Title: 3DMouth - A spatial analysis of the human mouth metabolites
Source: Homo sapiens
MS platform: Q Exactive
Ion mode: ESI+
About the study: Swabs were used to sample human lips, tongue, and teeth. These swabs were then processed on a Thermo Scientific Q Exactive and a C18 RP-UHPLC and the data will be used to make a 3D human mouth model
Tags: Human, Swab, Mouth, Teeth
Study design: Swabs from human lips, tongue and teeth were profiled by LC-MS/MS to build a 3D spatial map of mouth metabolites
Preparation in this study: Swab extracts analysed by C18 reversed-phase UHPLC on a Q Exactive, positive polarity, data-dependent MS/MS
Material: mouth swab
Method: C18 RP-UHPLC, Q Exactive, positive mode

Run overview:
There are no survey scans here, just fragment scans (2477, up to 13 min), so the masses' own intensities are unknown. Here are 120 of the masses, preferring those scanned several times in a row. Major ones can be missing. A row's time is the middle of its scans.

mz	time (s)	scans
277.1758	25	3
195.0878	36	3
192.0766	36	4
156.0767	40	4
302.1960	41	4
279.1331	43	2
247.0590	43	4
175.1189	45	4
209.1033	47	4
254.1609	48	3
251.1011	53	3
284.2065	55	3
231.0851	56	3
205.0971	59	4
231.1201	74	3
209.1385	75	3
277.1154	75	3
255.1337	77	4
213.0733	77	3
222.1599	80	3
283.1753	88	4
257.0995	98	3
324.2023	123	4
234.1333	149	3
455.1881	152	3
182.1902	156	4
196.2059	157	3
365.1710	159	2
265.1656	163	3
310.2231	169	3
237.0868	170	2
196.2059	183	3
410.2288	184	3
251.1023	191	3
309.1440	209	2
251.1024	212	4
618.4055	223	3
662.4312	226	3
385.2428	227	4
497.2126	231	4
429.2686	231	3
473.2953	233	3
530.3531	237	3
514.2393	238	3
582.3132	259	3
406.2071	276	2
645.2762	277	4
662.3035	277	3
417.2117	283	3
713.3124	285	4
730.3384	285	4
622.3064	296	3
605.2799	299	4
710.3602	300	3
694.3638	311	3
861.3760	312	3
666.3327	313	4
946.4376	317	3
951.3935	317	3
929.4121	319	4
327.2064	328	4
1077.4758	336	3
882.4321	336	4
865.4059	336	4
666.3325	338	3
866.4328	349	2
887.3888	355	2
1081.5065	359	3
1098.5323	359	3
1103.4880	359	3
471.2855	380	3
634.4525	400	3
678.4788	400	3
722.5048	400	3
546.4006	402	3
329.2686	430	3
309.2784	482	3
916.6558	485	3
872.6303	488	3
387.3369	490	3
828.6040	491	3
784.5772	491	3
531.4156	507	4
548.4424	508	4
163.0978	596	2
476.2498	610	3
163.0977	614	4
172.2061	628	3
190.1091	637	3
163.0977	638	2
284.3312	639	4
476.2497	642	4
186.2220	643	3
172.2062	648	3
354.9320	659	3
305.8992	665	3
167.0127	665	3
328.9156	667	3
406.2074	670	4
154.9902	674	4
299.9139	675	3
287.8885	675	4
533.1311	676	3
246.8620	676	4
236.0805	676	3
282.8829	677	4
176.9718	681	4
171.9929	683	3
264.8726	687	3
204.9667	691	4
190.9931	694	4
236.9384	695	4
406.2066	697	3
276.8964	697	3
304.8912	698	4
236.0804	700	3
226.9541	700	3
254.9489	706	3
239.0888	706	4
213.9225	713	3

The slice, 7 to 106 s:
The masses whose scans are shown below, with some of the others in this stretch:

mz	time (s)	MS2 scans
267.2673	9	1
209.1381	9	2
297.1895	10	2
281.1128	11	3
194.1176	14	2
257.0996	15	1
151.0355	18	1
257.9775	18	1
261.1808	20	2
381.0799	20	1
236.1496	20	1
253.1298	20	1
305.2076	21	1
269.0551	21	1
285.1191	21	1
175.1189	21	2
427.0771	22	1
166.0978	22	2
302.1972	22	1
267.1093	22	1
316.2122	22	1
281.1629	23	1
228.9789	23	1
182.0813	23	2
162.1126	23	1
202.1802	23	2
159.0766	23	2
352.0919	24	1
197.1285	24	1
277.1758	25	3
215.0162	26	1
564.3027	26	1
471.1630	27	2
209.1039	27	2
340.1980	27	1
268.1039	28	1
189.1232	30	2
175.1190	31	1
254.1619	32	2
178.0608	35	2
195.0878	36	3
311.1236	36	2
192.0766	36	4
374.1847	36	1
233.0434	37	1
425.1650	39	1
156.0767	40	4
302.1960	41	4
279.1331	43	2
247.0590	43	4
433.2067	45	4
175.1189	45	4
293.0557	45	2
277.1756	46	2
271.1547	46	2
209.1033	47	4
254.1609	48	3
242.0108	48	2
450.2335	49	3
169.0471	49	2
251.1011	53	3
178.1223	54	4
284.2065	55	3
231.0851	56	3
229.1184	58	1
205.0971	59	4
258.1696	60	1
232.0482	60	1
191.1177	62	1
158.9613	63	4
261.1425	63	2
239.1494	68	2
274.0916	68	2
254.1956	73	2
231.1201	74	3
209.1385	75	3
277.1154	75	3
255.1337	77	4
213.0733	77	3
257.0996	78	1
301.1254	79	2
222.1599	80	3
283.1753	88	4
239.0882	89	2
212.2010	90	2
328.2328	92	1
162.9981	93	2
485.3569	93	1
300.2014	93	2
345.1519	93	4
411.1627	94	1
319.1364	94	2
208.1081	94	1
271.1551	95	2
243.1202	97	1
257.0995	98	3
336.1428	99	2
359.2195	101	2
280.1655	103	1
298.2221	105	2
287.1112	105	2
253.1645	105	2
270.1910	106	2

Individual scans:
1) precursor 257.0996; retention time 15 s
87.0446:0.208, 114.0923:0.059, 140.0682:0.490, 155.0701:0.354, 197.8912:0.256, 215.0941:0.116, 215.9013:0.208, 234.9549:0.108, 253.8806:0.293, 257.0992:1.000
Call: Ion formula C10H18NaO6+; adduct and structure open. Another ion of the same compound would help confirm this.

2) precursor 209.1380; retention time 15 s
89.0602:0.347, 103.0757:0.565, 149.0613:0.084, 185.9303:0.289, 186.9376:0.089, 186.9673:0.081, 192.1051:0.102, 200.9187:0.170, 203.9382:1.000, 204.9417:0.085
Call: Ion formula C9H21O5+; adduct and structure open. Some main peaks are unassigned, so the spectrum may be mixed.

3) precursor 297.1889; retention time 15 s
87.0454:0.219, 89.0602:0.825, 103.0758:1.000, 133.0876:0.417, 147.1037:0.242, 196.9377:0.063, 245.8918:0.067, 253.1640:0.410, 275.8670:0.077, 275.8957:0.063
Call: C13H29O7+; most likely C13H28O7 as [M+H]+. No structure assigned. Estimated probability 0.87. Class: Organooxygen compounds. This scan alone may not settle the call.
Peak assignments: 87.0454 C4H7O2+; 89.0602 C4H9O2+; 103.0758 C5H11O2+ (C8H18O5 lost); 253.1640 C11H25O6+ (C2H4O lost)
Candidates for C13H28O7 [M+H]+, with the chance of each: hexaethylene glycol monomethyl ether, COCCOCCOCCOCCOCCOCCO: 0.38; none of these: 0.62

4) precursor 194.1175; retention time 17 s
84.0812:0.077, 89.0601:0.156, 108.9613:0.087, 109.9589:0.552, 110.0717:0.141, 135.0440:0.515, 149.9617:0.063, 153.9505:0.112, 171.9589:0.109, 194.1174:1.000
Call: Best ion formula, uncertain: C11H16NO2+.

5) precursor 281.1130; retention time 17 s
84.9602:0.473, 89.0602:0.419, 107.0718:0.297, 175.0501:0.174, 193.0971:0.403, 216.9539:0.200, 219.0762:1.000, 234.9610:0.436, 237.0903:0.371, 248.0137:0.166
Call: Best ion formula, uncertain: C13H17N2O5+. This scan alone may not settle the call.

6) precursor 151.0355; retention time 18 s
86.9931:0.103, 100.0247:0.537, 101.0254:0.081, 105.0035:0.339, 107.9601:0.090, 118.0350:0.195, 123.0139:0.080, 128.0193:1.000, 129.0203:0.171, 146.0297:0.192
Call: Likely magnesium adduct ion: MgC5H7N2O2+. Estimated probability 0.79.

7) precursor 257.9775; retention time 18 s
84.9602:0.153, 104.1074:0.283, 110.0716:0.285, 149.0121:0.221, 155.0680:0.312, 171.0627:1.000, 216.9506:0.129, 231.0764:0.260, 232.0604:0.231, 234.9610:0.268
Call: Formula: undetermined. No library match.

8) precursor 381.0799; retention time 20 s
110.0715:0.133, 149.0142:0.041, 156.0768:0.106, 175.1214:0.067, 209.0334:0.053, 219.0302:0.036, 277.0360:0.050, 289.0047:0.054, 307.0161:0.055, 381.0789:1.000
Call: Formula: undetermined. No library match.

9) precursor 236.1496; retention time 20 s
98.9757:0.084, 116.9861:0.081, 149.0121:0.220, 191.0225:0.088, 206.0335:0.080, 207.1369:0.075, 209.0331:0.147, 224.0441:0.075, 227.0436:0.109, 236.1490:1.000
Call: Formula: undetermined. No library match.

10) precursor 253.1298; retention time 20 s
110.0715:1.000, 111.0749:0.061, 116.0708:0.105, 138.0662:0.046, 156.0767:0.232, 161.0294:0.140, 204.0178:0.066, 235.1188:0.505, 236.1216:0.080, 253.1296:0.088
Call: Tentatively Histidylproline, NC(Cc1c[nH]cn1)C(=O)N1CCCC1C(=O)O or a related isomer (C11H16N4O3, [M+H]+). Estimated probability 0.52.
Peak assignments: 110.0715 C5H8N3+ (C6H9NO3 lost); 116.0708 C5H10NO2+ (C6H7N3O lost); 138.0662 C6H8N3O+ (C5H9NO2 lost); 156.0767 C6H10N3O2+ (C5H7NO lost); 235.1188 C11H15N4O2+ (H2O lost); 253.1296 C11H17N4O3+ (precursor)

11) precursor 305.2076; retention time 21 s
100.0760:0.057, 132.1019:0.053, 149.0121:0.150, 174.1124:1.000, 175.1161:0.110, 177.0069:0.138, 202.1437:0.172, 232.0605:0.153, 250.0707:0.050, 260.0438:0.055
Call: Ranked ion formulas (unconfirmed): C14H29N2O5+ 0.31. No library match.

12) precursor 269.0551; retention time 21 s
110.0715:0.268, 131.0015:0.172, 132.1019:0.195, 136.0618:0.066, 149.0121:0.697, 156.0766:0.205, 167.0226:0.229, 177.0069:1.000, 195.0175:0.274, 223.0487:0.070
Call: Likely metal adduct ion. Estimated probability 0.77.

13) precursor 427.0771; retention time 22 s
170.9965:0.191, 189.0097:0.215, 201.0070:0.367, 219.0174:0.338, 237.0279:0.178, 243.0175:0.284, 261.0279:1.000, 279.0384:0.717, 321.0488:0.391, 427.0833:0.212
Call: Ranked ion formulas (unconfirmed): C12H21N4O9P2+ 0.09. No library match.

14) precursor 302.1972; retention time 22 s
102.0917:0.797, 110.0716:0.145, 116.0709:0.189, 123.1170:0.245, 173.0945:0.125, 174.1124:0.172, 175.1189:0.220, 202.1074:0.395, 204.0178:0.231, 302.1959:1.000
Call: Best ion formula, uncertain: C15H28NO5+. This scan alone may not settle the call. Estimated probability 0.82.
Peak assignments: 102.0917 C5H12NO+; 116.0709 C5H10NO2+ (C10H18O3 lost); 123.1170 C9H15+ (C6H13NO5 lost); 174.1124 C8H16NO3+ (C7H12O2 lost); 202.1074 C9H16NO4+ (C6H12O lost); 302.1959 C15H28NO5+ (precursor)

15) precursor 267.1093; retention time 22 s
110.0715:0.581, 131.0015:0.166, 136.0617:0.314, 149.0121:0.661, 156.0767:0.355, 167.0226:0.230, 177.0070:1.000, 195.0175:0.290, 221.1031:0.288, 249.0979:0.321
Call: Tentatively O=C1CCC(C(=O)NC(Cc2cnc[nH]2)C(=O)O)N1 or a related isomer (C11H14N4O4, [M+H]+). Estimated probability 0.51.
Peak assignments: 110.0715 C5H8N3+ (C6H7NO4 lost); 136.0617 C4H10NO4+ (C7H5N3 lost); 156.0767 C6H10N3O2+ (C5H5NO2 lost); 167.0226 C7H5NO4+•; 221.1031 C10H13N4O2+ (CH2O2 lost); 249.0979 C11H13N4O3+ (H2O lost)
Candidates for C11H14N4O4 [M+H]+, with the chance of each: O=C1CCC(C(=O)NC(Cc2cnc[nH]2)C(=O)O)N1: 0.36; none of these: 0.64

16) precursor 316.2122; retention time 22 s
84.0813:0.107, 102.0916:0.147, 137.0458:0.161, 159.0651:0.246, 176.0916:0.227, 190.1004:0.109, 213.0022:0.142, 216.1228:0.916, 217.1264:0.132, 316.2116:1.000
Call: C16H30NO5+; most likely C16H29NO5 as [M+H]+. No structure assigned. Estimated probability 0.83.
Peak assignments: 84.0813 C5H10N+; 102.0916 C5H12NO+; 137.0458 C4H9O5+ (C12H21N lost); 159.0651 C7H11O4+ (C9H19NO lost); 176.0916 C7H14NO4+ (C9H16O lost); 216.1228 C10H18NO4+ (C6H12O lost); 316.2116 C16H30NO5+ (precursor)
Candidates for C16H29NO5 [M+H]+, with the chance of each: COC(=O)CCC(=O)OCCN1C(C)(C)CC(O)CC1(C)C: 0.38; C=C(CC(=O)OC)OOCCN1C(C)(C)CC(O)CC1(C)C: 0.24; COC(=O)CCC(=O)OCCN1C(C)(C)CCC(O)C1(C)C: 0.03; none of these: 0.35

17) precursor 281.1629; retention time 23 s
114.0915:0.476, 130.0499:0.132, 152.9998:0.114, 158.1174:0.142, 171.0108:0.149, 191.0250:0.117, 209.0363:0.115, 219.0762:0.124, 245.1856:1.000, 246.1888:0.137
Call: Neutral losses: HCl to 245.1856. Low-mass fragments fit 130.0499 C5H8NO3+. Formula: undetermined. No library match.

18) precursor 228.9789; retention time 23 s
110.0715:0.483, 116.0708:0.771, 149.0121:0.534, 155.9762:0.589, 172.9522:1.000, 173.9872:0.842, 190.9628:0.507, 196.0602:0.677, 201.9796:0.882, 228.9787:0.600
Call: Likely inorganic or metal-containing ion. This scan alone may not settle the call. Estimated probability 0.78.

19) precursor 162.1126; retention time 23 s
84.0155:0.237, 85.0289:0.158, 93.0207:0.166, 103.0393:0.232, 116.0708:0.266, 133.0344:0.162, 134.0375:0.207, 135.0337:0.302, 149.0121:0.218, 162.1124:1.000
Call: Best ion formula, uncertain: C7H16NO3+.

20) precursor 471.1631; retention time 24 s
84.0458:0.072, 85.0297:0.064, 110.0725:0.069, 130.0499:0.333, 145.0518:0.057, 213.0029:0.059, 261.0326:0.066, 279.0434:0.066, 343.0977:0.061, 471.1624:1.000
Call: Best ion formula, uncertain: C20H32KO10+. Another ion of the same compound would help confirm this.

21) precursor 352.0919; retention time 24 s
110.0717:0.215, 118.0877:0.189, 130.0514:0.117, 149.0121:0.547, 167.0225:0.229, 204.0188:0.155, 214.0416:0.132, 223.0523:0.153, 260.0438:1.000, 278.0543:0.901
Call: Neutral losses: C8H13NO5 to 149.0121. Low-mass fragments fit 118.0877 C5H12NO2+. Ranked ion formulas (unconfirmed): C14H20NNaO6P+ 0.11. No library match.

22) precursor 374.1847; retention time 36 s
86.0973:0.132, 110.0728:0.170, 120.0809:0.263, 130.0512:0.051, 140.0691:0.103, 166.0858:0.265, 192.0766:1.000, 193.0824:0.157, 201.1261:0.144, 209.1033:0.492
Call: Low-mass fragments fit 120.0809 C8H10N+, 86.0973 C5H12N+. Formula: undetermined. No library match.

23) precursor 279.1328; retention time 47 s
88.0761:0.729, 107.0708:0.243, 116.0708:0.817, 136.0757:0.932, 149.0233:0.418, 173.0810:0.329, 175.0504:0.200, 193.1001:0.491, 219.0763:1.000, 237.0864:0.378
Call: Likely tyrosyl-proline, NC(Cc1ccc(O)cc1)C(=O)N1CCCC1C(=O)O or a close isomer (C14H18N2O4, [M+H]+). Estimated probability 0.77.
Peak assignments: 88.0761 C4H10NO+ (C10H9NO3 lost); 107.0708 C4H11O3+ (C10H8N2O lost); 116.0708 C5H10NO2+ (C9H9NO2 lost); 136.0757 C8H10NO+ (C6H9NO3 lost); 149.0233 C8H5O3+ (C6H14N2O lost); 175.0504 C9H7N2O2+ (C5H12O2 lost); 219.0763 C11H11N2O3+ (C3H8O lost); 237.0864 C11H13N2O4+ (C3H6 lost)
Candidates for C14H18N2O4 [M+H]+, with the chance of each: tyrosyl-proline, NC(Cc1ccc(O)cc1)C(=O)N1CCCC1C(=O)O: 0.41; none of these: 0.59

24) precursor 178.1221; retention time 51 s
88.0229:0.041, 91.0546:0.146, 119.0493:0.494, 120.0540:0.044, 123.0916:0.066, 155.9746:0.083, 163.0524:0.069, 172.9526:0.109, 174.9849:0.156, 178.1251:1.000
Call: Neutral losses: C3H9N to 119.0493. Low-mass fragments fit 123.0916 C7H11N2+, 91.0546 C7H7+. Formula: undetermined. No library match.

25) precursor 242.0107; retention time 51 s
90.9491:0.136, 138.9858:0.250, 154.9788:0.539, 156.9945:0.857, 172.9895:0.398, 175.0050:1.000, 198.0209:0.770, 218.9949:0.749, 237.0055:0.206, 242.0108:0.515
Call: Likely iron adduct ion: FeC8H12NO4+. Estimated probability 0.91.

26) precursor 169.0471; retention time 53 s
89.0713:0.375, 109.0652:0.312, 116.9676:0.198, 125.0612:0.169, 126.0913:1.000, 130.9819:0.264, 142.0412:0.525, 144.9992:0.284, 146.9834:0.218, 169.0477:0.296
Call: Best ion formula, uncertain: C6H10NaO4+. This scan alone may not settle the call. Some main peaks are unassigned, so the spectrum may be mixed.

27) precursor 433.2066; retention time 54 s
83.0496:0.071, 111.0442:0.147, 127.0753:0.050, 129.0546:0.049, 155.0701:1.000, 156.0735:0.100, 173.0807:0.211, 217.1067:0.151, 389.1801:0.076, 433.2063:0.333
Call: [M+H]+ of C20H32O10; best candidate, uncertain: 1,4,7,14,17,20-hexaoxacyclohexacosane-8,13,21,26-tetrone, O=C1CCCCC(=O)OCCOCCOC(=O)CCCCC(=O)OCCOCCO1. Estimated probability 0.67.
Peak assignments: 83.0496 C5H7O+; 111.0442 C6H7O2+; 127.0753 C7H11O2+; 129.0546 C6H9O3+; 217.1067 C10H17O5+; 389.1801 C18H29O9+ (C2H4O lost); 433.2063 C20H33O10+ (precursor)
Candidates for C20H32O10 [M+H]+, with the chance of each: 1,4,7,14,17,20-hexaoxacyclohexacosane-8,13,21,26-tetrone, O=C1CCCCC(=O)OCCOCCOC(=O)CCCCC(=O)OCCOCCO1: 0.67; none of these: 0.33

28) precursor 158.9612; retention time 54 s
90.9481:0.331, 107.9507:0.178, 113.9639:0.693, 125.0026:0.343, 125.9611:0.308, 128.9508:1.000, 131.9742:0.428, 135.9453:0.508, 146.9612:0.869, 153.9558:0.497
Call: Likely inorganic or metal-containing ion. Estimated probability 0.80.

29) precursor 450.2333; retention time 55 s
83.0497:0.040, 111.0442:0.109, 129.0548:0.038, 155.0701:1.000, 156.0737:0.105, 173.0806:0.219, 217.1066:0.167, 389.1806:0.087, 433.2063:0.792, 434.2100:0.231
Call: Likely 1,4,7,14,17,20-hexaoxacyclohexacosane-8,13,21,26-tetrone, O=C1CCCCC(=O)OCCOCCOC(=O)CCCCC(=O)OCCOCCO1 (C20H32O10, [M+NH4]+). Estimated probability 0.74. Class: Carboxylic acids and derivatives.
Peak assignments: 111.0442 C6H7O2+; 217.1066 C10H17O5+; 389.1806 C18H29O9+ (C2H7NO lost); 433.2063 C20H33O10+ (NH3 lost)
Candidates for C20H32O10 [M+NH4]+, with the chance of each: 1,4,7,14,17,20-hexaoxacyclohexacosane-8,13,21,26-tetrone, O=C1CCCCC(=O)OCCOCCOC(=O)CCCCC(=O)OCCOCCO1: 0.74; none of these: 0.26

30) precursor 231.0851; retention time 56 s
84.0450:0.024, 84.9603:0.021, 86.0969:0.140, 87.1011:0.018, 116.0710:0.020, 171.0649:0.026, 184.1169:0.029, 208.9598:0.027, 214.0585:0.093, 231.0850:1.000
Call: Best ion formula, uncertain: C9H12N4NaO2+. This scan alone may not settle the call.

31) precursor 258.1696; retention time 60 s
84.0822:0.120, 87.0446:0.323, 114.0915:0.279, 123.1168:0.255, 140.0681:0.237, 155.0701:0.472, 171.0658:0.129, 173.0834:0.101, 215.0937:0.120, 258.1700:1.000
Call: Best ion formula, uncertain: C13H24NO4+. This scan alone may not settle the call. Estimated probability 0.68.
Peak assignments: 84.0822 C5H10N+ (C8H14O4 lost); 87.0446 C4H7O2+ (C9H17NO2 lost); 114.0915 C6H12NO+ (C7H12O3 lost); 123.1168 C9H15+ (C4H9NO4 lost); 171.0658 C8H11O4+ (C5H13N lost); 258.1700 C13H24NO4+ (precursor)
Candidates for C13H23NO4 [M+H]+, with the chance of each: 4-oxo-4-(2,2,6,6-tetramethylpiperidin-4-yl)oxybutanoic acid, CC1(C)CC(OC(=O)CCC(=O)O)CC(C)(C)N1: 0.11; none of these: 0.89

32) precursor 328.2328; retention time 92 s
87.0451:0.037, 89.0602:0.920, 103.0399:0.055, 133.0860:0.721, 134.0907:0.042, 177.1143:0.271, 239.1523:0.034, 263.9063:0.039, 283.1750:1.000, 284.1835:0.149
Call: Best ion formula, uncertain: C14H34NO7+. Estimated probability 0.90.
Peak assignments: 89.0602 C4H9O2+; 103.0399 C4H7O3+; 177.1143 C11H15NO+•; 283.1750 C12H27O7+ (C2H7N lost)

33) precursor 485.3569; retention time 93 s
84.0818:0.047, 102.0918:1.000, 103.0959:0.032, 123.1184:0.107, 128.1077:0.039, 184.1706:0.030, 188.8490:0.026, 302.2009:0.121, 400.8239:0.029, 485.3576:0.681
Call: Likely CC1(C)CC(OC(=O)CCC(=O)OC2CC(C)(C)N(CCO)C(C)(C)C2)CC(C)(C)N1CCO (C26H48N2O6, [M+H]+). Estimated probability 0.72.
Peak assignments: 84.0818 C5H10N+ tetrahydropyridinium (piperidine type); 102.0918 C5H12NO+; 485.3576 C26H49N2O6+ (precursor)
Candidates for C26H48N2O6 [M+H]+, with the chance of each: CC1(C)CC(OC(=O)CCC(=O)OC2CC(C)(C)N(CCO)C(C)(C)C2)CC(C)(C)N1CCO: 0.72; CCON1C(C)(C)CC(OC(=O)CCC(=O)OC2CC(C)(C)N(OCC)C(C)(C)C2)CC1(C)C: 0.04; none of these: 0.24

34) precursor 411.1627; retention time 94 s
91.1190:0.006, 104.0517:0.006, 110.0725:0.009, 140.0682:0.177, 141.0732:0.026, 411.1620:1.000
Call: Ion formula C18H28NaO9+; adduct and structure open. Another ion of the same compound would help confirm this.

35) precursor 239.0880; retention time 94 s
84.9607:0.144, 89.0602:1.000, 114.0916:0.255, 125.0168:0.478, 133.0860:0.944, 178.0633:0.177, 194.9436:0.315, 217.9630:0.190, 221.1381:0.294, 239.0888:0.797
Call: [M+Na]+ of C10H16O5; best candidate, uncertain: Lactone G (AA-DEG), O=C1CCCCC(=O)OCCOCCO1. Another ion of the same compound would help confirm this. Estimated probability 0.56.
Peak assignments: 89.0602 C4H9O2+ (C6H7NaO3 lost); 239.0888 C10H16NaO5+ (precursor)

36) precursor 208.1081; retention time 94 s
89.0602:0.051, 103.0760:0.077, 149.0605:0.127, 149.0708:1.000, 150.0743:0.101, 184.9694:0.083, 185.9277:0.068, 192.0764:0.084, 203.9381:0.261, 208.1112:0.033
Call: C10H14N3O2+; most likely C10H13N3O2 as [M+H]+. No structure assigned. Estimated probability 0.72.
Peak assignments: 103.0760 C5H11O2+ (C5H3N3 lost); 149.0605 C9H9O2+ (CH5N3 lost); 149.0708 C8H9N2O+ (C2H5NO lost); 192.0764 C9H10N3O2+ (CH4 lost)

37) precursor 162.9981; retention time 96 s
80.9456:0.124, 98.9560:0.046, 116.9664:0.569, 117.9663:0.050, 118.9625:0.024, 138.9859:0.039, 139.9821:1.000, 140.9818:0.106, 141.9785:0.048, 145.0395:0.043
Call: Likely inorganic or metal-containing ion. Estimated probability 0.80.

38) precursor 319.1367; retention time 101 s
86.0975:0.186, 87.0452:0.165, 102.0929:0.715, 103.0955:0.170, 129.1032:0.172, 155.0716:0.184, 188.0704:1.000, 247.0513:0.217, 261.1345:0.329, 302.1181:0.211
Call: Low-mass fragments fit 129.1032 C6H13N2O+, 87.0452 C4H7O2+, 86.0975 C5H12N+. Formula: undetermined. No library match.

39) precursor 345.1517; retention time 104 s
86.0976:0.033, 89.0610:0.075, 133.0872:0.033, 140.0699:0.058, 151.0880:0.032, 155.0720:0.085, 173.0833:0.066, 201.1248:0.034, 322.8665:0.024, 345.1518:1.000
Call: Low-mass fragments fit 89.0610 C4H9O2+, 86.0976 C5H12N+. Formula: undetermined. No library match.

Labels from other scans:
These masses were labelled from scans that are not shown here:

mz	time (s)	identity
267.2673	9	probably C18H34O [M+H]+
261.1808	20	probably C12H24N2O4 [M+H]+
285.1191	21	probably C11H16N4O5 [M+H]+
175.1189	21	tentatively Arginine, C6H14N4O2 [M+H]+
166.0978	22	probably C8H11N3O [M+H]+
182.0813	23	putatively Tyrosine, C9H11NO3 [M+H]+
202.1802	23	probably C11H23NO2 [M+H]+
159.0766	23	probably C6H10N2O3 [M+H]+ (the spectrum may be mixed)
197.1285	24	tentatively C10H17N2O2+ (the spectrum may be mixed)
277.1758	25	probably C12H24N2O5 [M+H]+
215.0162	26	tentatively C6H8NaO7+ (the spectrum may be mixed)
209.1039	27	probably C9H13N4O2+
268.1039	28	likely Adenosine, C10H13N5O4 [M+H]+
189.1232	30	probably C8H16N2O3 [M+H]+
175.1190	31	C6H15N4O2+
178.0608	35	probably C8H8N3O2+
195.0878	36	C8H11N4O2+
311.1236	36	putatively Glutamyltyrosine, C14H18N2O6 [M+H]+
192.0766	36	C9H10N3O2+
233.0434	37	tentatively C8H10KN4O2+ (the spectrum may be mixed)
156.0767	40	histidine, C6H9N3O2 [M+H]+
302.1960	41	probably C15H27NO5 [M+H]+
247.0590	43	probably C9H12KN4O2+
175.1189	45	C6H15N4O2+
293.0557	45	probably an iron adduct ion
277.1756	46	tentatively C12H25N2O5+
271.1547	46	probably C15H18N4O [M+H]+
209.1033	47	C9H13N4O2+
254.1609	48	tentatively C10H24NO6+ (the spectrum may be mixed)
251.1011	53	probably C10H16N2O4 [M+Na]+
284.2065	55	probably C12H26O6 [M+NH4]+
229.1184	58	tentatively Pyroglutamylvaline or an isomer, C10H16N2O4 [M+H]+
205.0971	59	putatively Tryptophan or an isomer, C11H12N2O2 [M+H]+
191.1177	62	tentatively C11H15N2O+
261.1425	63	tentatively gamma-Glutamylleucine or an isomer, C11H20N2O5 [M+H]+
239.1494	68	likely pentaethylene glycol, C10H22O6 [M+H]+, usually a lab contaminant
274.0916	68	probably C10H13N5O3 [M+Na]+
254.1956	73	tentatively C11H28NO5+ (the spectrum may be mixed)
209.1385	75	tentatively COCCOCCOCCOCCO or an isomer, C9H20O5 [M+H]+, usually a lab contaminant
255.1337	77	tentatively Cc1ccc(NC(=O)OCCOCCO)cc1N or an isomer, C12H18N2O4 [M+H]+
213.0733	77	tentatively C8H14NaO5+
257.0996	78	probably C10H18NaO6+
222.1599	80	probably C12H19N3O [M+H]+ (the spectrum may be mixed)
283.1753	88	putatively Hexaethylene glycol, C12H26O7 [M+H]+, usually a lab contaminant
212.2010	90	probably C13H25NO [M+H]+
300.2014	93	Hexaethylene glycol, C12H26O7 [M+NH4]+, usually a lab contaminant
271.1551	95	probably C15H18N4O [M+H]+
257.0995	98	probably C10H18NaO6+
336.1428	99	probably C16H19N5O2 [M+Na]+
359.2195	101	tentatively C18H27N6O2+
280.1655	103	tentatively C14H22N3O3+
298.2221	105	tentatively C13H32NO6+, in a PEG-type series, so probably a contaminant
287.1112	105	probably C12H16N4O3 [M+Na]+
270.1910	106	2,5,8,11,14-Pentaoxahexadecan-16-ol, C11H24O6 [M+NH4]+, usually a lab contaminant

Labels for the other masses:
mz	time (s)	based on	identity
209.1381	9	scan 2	probably C9H21O5+ (the spectrum may be mixed)
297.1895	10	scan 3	probably C13H28O7 [M+H]+
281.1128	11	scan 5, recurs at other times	tentatively C13H17N2O5+ (perhaps background, or a peak's tail)
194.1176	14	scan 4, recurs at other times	tentatively C11H16NO2+ (perhaps background, or a peak's tail)
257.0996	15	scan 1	probably C10H18NaO6+
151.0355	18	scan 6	probably a magnesium adduct ion
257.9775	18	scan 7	unlabelled
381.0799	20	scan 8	unlabelled
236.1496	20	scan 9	unlabelled
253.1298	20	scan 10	tentatively Histidylproline or an isomer, C11H16N4O3 [M+H]+
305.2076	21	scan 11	unlabelled
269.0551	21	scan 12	probably a metal adduct ion
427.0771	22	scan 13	unlabelled
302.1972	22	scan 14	tentatively C15H28NO5+
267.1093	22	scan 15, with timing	tentatively O=C1CCC(C(=O)NC(Cc2cnc[nH]2)C(=O)O)N1 or an isomer, C11H14N4O4 [M+H]+, though it may just be [M+H-H2O]+ of the molecule that gives 285.1191 (C11H16N4O5)
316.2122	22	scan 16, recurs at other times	probably C16H29NO5 [M+H]+ (perhaps background, or a peak's tail)
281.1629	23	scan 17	unlabelled
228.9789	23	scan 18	probably an inorganic or metal-containing ion
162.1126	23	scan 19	tentatively C7H16NO3+
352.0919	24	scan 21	unlabelled
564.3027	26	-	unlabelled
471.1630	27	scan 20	tentatively C20H32KO10+
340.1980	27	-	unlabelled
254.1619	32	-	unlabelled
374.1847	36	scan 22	unlabelled
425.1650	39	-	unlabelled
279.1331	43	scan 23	likely tyrosyl-proline or an isomer, C14H18N2O4 [M+H]+
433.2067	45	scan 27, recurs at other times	tentatively 1,4,7,14,17,20-hexaoxacyclohexacosane-8,13,21,26-tetrone, C20H32O10 [M+H]+, usually a lab contaminant (perhaps background, or a peak's tail)
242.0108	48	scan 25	probably an iron adduct ion
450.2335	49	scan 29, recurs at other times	likely 1,4,7,14,17,20-hexaoxacyclohexacosane-8,13,21,26-tetrone, C20H32O10 [M+NH4]+, usually a lab contaminant (perhaps background, or a peak's tail)
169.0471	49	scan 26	tentatively C6H10NaO4+ (the spectrum may be mixed)
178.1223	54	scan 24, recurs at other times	unlabelled (perhaps background, or a peak's tail)
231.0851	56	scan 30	tentatively C9H12N4NaO2+
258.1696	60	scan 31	tentatively C13H24NO4+
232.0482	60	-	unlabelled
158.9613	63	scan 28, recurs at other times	probably an inorganic or metal-containing ion (perhaps background, or a peak's tail)
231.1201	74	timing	probably [M+Na]+ of the molecule that gives 209.1385 (tentatively COCCOCCOCCOCCO or an isomer), usually a lab contaminant
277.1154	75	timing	probably [M+Na]+ of the molecule that gives 255.1337 (tentatively Cc1ccc(NC(=O)OCCOCCO)cc1N or an isomer)
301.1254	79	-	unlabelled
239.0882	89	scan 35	tentatively Lactone G (AA-DEG), C10H16O5 [M+Na]+, usually a lab contaminant
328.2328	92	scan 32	tentatively C14H34NO7+, in a PEG-type series, so probably a contaminant
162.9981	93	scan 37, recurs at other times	probably an inorganic or metal-containing ion (perhaps background, or a peak's tail)
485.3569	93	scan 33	likely CC1(C)CC(OC(=O)CCC(=O)OC2CC(C)(C)N(CCO)C(C)(C)C2)CC(C)(C)N1CCO, C26H48N2O6 [M+H]+, usually a lab contaminant
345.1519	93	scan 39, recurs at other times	unlabelled (perhaps background, or a peak's tail)
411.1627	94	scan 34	probably C18H28NaO9+
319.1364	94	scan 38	unlabelled
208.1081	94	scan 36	probably C10H13N3O2 [M+H]+
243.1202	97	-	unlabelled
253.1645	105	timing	probably [M+H]+ of the molecule that gives 270.1910 (2,5,8,11,14-Pentaoxahexadecan-16-ol), usually a lab contaminant

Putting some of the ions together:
- At 75 s, 2 masses probably come from one molecule, tentatively COCCOCCOCCOCCO or an isomer (C9H20O5), usually a lab contaminant: 209.1385 [M+H]+ and 231.1201 [M+Na]+.
- At 77 s, 2 masses probably come from one molecule, tentatively Cc1ccc(NC(=O)OCCOCCO)cc1N or an isomer (C12H18N2O4): 255.1337 [M+H]+ and 277.1154 [M+Na]+.
- At 106 s, 2 masses probably come from one molecule, 2,5,8,11,14-Pentaoxahexadecan-16-ol (C11H24O6), usually a lab contaminant: 270.1910 [M+NH4]+ and 253.1645 [M+H]+.